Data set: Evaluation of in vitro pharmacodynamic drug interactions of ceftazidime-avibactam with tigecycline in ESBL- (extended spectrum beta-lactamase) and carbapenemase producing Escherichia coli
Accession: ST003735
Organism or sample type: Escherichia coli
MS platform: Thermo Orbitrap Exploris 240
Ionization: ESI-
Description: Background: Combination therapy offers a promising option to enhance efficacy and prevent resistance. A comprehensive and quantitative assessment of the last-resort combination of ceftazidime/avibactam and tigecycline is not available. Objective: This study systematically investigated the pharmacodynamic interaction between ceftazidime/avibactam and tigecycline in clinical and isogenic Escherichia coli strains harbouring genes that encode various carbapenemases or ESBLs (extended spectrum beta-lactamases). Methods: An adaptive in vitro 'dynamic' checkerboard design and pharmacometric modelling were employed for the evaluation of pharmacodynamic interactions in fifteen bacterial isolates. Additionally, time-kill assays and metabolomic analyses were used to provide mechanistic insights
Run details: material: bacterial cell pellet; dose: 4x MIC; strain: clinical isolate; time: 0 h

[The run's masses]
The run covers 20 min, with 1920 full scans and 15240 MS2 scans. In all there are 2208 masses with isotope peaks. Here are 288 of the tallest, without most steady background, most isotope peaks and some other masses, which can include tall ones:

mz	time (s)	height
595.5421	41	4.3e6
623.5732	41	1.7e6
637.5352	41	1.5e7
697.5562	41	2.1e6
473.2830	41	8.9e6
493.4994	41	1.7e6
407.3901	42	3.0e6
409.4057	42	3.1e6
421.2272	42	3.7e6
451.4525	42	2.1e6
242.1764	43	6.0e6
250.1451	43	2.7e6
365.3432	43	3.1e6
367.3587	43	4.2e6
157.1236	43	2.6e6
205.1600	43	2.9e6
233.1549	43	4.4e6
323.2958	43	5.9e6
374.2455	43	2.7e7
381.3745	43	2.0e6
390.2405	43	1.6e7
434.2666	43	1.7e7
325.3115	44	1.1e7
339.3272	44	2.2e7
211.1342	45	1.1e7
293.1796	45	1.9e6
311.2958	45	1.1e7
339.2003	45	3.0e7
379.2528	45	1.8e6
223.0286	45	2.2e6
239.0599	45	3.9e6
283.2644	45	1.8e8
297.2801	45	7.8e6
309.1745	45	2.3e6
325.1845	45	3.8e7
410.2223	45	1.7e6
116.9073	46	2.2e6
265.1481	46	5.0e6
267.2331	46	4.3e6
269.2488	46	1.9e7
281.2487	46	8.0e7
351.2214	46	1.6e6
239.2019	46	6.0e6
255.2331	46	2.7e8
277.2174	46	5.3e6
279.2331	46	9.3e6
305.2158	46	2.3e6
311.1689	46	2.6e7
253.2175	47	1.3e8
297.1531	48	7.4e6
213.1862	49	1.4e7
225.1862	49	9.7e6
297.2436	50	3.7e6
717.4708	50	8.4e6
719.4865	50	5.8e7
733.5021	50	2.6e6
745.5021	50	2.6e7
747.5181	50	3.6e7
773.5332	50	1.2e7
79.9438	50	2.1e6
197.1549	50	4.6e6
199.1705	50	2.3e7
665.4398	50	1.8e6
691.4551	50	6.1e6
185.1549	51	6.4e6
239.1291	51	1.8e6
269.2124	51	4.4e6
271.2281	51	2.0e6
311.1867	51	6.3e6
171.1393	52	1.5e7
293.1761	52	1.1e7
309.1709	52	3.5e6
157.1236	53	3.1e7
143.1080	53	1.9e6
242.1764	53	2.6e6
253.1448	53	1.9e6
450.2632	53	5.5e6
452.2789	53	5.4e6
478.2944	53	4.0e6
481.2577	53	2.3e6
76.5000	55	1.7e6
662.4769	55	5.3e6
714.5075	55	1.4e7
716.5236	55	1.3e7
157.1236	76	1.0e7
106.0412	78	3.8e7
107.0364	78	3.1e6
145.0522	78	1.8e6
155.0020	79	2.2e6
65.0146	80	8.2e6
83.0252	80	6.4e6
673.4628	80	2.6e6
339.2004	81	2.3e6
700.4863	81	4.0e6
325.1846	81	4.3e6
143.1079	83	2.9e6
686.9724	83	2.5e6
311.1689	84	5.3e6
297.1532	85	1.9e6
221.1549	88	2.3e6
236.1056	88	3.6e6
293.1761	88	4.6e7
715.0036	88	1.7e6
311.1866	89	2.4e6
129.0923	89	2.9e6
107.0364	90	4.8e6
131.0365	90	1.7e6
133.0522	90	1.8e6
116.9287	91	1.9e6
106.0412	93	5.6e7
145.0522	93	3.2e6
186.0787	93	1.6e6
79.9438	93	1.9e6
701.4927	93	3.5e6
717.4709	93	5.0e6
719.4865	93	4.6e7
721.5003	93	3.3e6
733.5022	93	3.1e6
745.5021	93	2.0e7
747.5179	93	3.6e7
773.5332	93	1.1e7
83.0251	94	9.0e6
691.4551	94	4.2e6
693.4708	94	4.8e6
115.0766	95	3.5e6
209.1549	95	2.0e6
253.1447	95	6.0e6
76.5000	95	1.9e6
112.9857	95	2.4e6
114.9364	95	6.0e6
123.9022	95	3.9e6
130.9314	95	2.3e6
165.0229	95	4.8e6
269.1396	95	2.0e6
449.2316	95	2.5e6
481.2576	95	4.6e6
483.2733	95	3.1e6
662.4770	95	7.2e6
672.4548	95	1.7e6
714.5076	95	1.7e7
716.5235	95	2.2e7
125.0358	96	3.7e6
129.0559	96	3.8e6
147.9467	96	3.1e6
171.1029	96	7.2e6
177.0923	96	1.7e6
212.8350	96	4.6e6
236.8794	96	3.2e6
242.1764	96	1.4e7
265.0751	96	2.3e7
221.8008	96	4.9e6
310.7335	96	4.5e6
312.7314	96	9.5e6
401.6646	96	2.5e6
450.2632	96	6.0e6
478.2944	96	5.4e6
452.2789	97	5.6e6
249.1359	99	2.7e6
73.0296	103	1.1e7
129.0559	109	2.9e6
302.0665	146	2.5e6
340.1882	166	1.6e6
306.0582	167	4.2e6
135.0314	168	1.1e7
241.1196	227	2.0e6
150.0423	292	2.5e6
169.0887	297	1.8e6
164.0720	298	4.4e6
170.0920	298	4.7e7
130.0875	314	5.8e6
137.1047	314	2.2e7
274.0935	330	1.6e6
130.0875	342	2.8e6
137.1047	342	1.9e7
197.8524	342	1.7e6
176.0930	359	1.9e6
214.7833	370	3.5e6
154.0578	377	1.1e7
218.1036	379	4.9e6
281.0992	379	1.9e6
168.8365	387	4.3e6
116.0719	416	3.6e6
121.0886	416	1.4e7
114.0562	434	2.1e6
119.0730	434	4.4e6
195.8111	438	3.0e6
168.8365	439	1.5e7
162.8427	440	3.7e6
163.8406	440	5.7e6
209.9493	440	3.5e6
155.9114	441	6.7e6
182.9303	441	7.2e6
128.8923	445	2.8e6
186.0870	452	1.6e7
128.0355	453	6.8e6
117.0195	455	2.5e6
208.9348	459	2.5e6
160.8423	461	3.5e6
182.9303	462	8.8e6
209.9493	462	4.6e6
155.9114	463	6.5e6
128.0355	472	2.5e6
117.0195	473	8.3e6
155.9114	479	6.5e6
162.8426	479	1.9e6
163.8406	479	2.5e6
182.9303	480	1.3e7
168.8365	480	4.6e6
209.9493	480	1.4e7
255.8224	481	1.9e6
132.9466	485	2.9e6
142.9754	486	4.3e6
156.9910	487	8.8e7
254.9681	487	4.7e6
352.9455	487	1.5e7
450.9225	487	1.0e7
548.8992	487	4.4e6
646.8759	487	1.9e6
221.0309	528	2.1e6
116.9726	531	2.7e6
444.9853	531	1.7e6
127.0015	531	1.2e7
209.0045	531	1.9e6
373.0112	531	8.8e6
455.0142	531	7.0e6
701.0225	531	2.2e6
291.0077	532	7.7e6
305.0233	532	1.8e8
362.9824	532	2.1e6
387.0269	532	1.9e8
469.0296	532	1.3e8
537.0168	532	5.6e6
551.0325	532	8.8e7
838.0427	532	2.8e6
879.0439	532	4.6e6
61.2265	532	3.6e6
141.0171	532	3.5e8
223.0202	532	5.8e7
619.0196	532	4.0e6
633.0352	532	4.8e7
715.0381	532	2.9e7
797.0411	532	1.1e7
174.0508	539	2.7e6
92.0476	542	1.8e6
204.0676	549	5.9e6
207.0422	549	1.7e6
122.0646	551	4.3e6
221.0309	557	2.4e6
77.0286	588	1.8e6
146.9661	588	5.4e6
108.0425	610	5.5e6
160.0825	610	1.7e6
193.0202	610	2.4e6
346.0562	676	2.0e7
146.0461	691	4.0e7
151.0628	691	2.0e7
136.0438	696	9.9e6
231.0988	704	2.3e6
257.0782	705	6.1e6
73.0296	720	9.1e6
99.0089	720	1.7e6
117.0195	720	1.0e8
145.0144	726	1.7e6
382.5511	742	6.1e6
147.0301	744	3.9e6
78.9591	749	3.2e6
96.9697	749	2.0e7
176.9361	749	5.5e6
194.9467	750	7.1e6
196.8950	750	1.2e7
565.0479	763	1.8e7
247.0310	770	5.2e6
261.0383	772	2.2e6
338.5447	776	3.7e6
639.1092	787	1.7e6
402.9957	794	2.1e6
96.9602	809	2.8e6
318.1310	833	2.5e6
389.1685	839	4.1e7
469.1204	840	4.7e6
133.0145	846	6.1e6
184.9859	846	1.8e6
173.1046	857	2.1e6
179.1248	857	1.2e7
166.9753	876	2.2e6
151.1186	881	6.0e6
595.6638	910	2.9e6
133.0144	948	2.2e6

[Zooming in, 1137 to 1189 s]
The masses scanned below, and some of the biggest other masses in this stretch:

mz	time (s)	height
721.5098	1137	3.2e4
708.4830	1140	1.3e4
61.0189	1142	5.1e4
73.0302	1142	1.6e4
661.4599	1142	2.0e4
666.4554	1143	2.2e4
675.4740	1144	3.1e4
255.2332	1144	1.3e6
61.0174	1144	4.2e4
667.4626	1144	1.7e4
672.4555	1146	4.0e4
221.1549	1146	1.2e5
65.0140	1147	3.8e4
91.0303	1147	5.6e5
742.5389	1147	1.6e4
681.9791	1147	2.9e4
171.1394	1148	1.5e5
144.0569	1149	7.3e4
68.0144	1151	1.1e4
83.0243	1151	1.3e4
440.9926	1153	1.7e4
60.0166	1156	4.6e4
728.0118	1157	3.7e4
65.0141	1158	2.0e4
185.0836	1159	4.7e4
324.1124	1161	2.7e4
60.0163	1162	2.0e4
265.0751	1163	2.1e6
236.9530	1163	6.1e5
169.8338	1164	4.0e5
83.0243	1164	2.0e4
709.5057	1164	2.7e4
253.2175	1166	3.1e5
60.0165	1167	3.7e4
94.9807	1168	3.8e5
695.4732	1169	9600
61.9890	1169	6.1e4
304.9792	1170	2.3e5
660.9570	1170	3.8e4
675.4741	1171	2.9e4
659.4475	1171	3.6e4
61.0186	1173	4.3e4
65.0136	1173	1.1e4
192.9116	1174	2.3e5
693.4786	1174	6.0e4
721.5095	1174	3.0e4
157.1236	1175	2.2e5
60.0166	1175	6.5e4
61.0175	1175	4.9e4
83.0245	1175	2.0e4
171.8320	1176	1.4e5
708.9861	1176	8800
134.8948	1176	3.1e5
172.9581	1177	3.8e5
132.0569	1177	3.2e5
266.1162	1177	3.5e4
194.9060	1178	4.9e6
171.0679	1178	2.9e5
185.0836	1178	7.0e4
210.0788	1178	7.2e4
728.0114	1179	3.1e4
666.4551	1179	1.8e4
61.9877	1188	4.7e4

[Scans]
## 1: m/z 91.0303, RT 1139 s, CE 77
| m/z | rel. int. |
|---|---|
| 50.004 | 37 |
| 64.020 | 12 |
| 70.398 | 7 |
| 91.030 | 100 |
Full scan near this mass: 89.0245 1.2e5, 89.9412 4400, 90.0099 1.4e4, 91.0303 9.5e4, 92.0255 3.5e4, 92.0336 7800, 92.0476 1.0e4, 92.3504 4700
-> Losses from the precursor: HCN to 64.020. Ion C5H3N2-, likely [M-H]- of C5H4N2; structure open.
Candidates for C5H4N2 [M-H]-, with the chance of each:
- Pyrrole-2-carbonitrile, N#Cc1ccc[nH]1 (11%)
- 1H-pyrrole-3-carbonitrile, N#Cc1cc[nH]c1 (7%)
- pent-2-enedinitrile, N#CC=CCC#N (3%)
- something else (79%)

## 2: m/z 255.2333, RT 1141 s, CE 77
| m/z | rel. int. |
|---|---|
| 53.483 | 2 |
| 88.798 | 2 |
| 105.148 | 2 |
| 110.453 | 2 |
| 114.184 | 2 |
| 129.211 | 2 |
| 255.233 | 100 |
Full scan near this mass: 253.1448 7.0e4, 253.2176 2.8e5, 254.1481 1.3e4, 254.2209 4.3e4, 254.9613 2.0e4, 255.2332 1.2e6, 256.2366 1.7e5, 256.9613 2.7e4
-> Ion formula probably C16H31O2-. This scan alone may not settle the call.

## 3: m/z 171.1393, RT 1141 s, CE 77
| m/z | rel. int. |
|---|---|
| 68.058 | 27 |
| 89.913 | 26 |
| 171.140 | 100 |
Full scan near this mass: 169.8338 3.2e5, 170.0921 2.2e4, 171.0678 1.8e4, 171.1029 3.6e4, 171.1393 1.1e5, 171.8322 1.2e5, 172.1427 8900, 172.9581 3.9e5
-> Ion formula probably C10H19O2-. This scan alone may not settle the call.

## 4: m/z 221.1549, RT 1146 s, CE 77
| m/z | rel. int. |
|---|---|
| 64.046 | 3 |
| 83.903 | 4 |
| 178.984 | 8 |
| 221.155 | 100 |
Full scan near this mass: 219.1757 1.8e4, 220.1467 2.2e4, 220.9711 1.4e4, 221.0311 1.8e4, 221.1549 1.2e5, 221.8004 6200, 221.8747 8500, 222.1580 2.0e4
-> Ion formula probably C14H21O2-. Possibly formed in the source.

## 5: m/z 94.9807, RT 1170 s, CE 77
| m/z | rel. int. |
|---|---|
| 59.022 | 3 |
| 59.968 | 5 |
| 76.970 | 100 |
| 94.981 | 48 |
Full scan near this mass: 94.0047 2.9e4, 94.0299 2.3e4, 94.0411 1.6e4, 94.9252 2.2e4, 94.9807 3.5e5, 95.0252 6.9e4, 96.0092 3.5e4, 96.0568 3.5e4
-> Losses from the precursor: H2O to 76.970. The ion is CH3O3S-. This scan alone may not settle the call.
Candidates for CH4O3S [M-H]-, with the chance of each:
- Methanesulfonic acid, CS(=O)(=O)O (10%)
- C=S(=O)(O)O (3%)
- something else (87%)

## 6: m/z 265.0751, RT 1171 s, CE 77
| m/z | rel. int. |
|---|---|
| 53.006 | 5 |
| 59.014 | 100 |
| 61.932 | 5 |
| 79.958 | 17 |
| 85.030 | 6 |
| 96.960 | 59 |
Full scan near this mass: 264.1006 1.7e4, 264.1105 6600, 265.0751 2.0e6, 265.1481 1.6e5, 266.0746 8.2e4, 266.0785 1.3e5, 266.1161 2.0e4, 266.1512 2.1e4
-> The ion is C10H17O6S-. This scan alone may not settle the call.

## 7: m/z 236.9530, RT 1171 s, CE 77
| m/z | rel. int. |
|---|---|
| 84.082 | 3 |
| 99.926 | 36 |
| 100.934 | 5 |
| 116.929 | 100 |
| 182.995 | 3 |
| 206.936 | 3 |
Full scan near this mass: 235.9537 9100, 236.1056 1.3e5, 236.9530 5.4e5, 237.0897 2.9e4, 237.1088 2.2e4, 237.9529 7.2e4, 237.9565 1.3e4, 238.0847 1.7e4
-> Reads as inorganic or metal-containing ion. This scan alone may not settle the call.

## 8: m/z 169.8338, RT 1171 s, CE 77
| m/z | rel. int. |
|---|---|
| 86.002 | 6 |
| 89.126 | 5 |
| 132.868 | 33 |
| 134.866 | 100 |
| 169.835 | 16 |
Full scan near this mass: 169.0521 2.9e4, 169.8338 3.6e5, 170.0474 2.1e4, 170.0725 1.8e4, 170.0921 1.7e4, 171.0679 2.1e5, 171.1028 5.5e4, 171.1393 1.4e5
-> Reads as inorganic or metal-containing ion. This scan alone may not settle the call.

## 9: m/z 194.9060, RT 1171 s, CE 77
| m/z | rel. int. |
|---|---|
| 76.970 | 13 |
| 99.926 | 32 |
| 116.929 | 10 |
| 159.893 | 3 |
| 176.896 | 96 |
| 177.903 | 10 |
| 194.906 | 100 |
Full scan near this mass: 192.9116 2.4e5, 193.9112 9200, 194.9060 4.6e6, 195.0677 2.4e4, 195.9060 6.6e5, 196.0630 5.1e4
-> Reads as inorganic or metal-containing ion.

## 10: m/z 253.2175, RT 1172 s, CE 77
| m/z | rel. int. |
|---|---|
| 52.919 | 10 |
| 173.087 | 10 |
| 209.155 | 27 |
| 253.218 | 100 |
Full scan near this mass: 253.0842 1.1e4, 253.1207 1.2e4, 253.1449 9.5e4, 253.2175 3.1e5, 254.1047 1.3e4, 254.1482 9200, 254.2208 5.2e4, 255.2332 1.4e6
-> Ion C16H29O2-, likely [M-H]- of C16H30O2; structure open.

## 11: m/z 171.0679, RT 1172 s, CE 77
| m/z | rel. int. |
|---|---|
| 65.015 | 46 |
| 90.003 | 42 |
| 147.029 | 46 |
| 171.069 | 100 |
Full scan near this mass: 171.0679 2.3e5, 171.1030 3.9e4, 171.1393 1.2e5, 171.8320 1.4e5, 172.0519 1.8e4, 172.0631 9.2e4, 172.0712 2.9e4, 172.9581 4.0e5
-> The ion is C9H7N4-. This scan alone may not settle the call.

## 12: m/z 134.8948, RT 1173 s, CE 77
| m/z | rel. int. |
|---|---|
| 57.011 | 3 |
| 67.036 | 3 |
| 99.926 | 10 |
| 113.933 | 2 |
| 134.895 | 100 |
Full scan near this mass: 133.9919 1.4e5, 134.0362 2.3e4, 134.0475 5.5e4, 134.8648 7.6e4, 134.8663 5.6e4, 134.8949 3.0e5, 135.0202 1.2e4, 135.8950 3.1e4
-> Reads as inorganic or metal-containing ion. This scan alone may not settle the call.

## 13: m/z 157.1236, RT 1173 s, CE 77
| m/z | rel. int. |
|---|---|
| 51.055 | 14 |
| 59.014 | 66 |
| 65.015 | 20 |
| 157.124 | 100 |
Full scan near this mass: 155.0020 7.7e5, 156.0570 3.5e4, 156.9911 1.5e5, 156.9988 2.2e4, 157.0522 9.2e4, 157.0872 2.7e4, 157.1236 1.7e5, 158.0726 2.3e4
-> Ion C9H17O2-, likely [M-H]- of C9H18O2; structure open. The spectrum may be mixed.
Candidates for C9H18O2 [M-H]-, with the chance of each:
- Heptyl acetate, CCCCCCCOC(C)=O (28%)
- something else (72%)

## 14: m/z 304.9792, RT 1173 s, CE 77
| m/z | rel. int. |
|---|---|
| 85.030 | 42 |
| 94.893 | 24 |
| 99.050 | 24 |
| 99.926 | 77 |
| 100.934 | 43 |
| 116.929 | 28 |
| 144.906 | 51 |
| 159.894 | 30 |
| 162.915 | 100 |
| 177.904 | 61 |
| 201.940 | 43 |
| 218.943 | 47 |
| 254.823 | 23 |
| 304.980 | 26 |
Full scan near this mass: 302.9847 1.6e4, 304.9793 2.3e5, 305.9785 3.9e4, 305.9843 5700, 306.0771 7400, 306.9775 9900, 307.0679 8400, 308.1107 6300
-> Reads as inorganic or metal-containing ion.

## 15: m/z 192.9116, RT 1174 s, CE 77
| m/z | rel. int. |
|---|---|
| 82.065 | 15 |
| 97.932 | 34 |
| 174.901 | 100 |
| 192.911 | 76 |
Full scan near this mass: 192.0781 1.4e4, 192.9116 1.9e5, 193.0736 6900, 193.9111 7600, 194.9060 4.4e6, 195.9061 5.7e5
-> Reads as inorganic or metal-containing ion.

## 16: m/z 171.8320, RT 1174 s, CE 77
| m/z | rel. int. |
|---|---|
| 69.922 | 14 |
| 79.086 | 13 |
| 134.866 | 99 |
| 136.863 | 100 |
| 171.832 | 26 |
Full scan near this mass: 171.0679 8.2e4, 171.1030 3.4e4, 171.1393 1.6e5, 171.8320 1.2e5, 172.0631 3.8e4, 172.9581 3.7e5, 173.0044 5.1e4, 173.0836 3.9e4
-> Reads as inorganic or metal-containing ion.

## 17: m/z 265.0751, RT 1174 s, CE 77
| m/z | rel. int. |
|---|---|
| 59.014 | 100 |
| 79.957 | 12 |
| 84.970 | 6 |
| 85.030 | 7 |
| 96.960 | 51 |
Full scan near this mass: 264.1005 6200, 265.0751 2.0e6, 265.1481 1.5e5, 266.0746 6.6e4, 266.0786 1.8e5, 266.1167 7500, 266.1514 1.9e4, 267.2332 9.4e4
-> The ion is C10H17O6S-. This scan alone may not settle the call.

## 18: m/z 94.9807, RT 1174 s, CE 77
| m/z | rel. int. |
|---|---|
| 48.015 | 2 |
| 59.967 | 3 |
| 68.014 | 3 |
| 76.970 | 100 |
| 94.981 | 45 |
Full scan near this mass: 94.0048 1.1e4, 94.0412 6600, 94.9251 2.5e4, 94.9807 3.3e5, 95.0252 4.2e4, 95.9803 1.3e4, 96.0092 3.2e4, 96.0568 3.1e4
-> Losses from the precursor: H2O to 76.970. The ion is CH3O3S-. This scan alone may not settle the call.

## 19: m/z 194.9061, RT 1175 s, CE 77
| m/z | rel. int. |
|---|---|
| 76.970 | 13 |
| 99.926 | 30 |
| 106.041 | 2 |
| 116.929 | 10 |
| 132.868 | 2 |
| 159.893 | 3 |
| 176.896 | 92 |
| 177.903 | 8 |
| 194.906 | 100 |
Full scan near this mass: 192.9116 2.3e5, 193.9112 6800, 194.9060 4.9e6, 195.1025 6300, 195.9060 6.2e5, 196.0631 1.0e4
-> Reads as inorganic or metal-containing ion.

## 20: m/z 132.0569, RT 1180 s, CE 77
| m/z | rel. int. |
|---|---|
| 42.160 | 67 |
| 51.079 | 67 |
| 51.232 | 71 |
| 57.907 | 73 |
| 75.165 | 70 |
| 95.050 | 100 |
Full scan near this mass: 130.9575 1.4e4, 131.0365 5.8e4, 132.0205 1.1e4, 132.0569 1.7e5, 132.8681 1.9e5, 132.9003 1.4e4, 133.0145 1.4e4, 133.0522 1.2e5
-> The ion is C7H6N3-. This scan alone may not settle the call. Some main peaks are unassigned, so the spectrum may be mixed.

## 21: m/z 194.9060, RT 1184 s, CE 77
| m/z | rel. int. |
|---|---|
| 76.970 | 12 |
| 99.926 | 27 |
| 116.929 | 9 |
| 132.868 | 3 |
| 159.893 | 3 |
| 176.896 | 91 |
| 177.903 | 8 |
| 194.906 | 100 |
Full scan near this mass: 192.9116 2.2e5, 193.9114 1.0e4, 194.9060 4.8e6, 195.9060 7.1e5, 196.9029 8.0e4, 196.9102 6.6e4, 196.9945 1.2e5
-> Reads as inorganic or metal-containing ion.

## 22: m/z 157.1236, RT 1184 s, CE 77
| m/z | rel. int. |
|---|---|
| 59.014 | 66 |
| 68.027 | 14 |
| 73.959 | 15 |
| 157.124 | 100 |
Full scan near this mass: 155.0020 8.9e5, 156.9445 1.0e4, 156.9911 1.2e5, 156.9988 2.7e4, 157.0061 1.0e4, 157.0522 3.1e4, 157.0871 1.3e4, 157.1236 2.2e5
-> Ion C9H17O2-, likely [M-H]- of C9H18O2; structure open. The spectrum may be mixed.
Candidates for C9H18O2 [M-H]-, with the chance of each:
- Heptyl acetate, CCCCCCCOC(C)=O (28%)
- something else (72%)

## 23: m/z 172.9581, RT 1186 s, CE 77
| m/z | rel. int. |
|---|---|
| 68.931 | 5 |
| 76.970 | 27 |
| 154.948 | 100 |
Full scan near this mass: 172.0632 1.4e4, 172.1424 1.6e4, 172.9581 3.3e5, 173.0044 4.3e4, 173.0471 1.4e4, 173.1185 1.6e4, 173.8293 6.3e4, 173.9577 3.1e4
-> Reads as inorganic or metal-containing ion. This scan alone may not settle the call.

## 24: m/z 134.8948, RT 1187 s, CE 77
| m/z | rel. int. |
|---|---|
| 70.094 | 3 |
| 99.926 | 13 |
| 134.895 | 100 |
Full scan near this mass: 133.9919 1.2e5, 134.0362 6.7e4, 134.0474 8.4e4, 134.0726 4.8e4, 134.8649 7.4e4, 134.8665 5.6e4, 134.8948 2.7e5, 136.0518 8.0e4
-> Reads as inorganic or metal-containing ion. This scan alone may not settle the call.

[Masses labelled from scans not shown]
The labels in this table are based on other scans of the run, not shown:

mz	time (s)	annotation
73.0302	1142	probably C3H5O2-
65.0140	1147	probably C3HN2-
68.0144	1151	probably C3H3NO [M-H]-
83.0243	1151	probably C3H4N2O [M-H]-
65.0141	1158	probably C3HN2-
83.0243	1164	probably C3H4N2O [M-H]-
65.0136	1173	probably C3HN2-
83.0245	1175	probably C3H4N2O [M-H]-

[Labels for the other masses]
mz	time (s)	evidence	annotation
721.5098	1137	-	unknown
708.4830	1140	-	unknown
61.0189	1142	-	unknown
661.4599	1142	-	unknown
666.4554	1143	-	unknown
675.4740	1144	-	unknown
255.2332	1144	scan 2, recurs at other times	tentatively C16H31O2- (perhaps background, or a peak's tail)
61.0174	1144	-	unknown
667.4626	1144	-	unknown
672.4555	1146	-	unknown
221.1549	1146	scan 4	tentatively C14H21O2-
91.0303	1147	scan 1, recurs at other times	probably C5H4N2 [M-H]- (perhaps background, or a peak's tail)
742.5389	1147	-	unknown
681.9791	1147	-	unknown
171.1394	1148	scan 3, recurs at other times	tentatively C10H19O2- (perhaps background, or a peak's tail)
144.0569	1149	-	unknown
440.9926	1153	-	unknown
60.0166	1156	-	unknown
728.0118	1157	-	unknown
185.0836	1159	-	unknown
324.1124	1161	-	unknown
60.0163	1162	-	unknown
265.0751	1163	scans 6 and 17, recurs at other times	probably C10H17O6S- (perhaps background, or a peak's tail)
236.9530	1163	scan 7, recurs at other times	probably an inorganic or metal-containing ion (perhaps background, or a peak's tail)
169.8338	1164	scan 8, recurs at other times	probably an inorganic or metal-containing ion (perhaps background, or a peak's tail)
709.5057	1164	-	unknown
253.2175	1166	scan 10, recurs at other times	probably C16H30O2 [M-H]- (perhaps background, or a peak's tail)
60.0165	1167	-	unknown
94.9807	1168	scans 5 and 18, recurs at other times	probably CH3O3S- (perhaps background, or a peak's tail)
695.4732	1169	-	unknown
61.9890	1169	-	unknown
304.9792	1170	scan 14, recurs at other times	probably an inorganic or metal-containing ion (perhaps background, or a peak's tail)
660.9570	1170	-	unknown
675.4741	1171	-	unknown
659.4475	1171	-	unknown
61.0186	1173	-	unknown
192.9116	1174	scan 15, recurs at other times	probably an inorganic or metal-containing ion (perhaps background, or a peak's tail)
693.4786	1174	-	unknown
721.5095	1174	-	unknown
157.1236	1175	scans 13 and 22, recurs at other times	probably C9H18O2 [M-H]- (the spectrum may be mixed) (perhaps background, or a peak's tail)
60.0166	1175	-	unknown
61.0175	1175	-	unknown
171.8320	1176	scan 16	probably an inorganic or metal-containing ion
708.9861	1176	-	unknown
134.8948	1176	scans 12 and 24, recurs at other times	probably an inorganic or metal-containing ion (perhaps background, or a peak's tail)
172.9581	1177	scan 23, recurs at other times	probably an inorganic or metal-containing ion (perhaps background, or a peak's tail)
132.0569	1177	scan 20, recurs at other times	probably C7H6N3- (the spectrum may be mixed) (perhaps background, or a peak's tail)
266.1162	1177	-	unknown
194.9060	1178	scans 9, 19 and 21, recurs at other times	probably an inorganic or metal-containing ion (perhaps background, or a peak's tail)
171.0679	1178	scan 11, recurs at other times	probably C9H7N4- (perhaps background, or a peak's tail)
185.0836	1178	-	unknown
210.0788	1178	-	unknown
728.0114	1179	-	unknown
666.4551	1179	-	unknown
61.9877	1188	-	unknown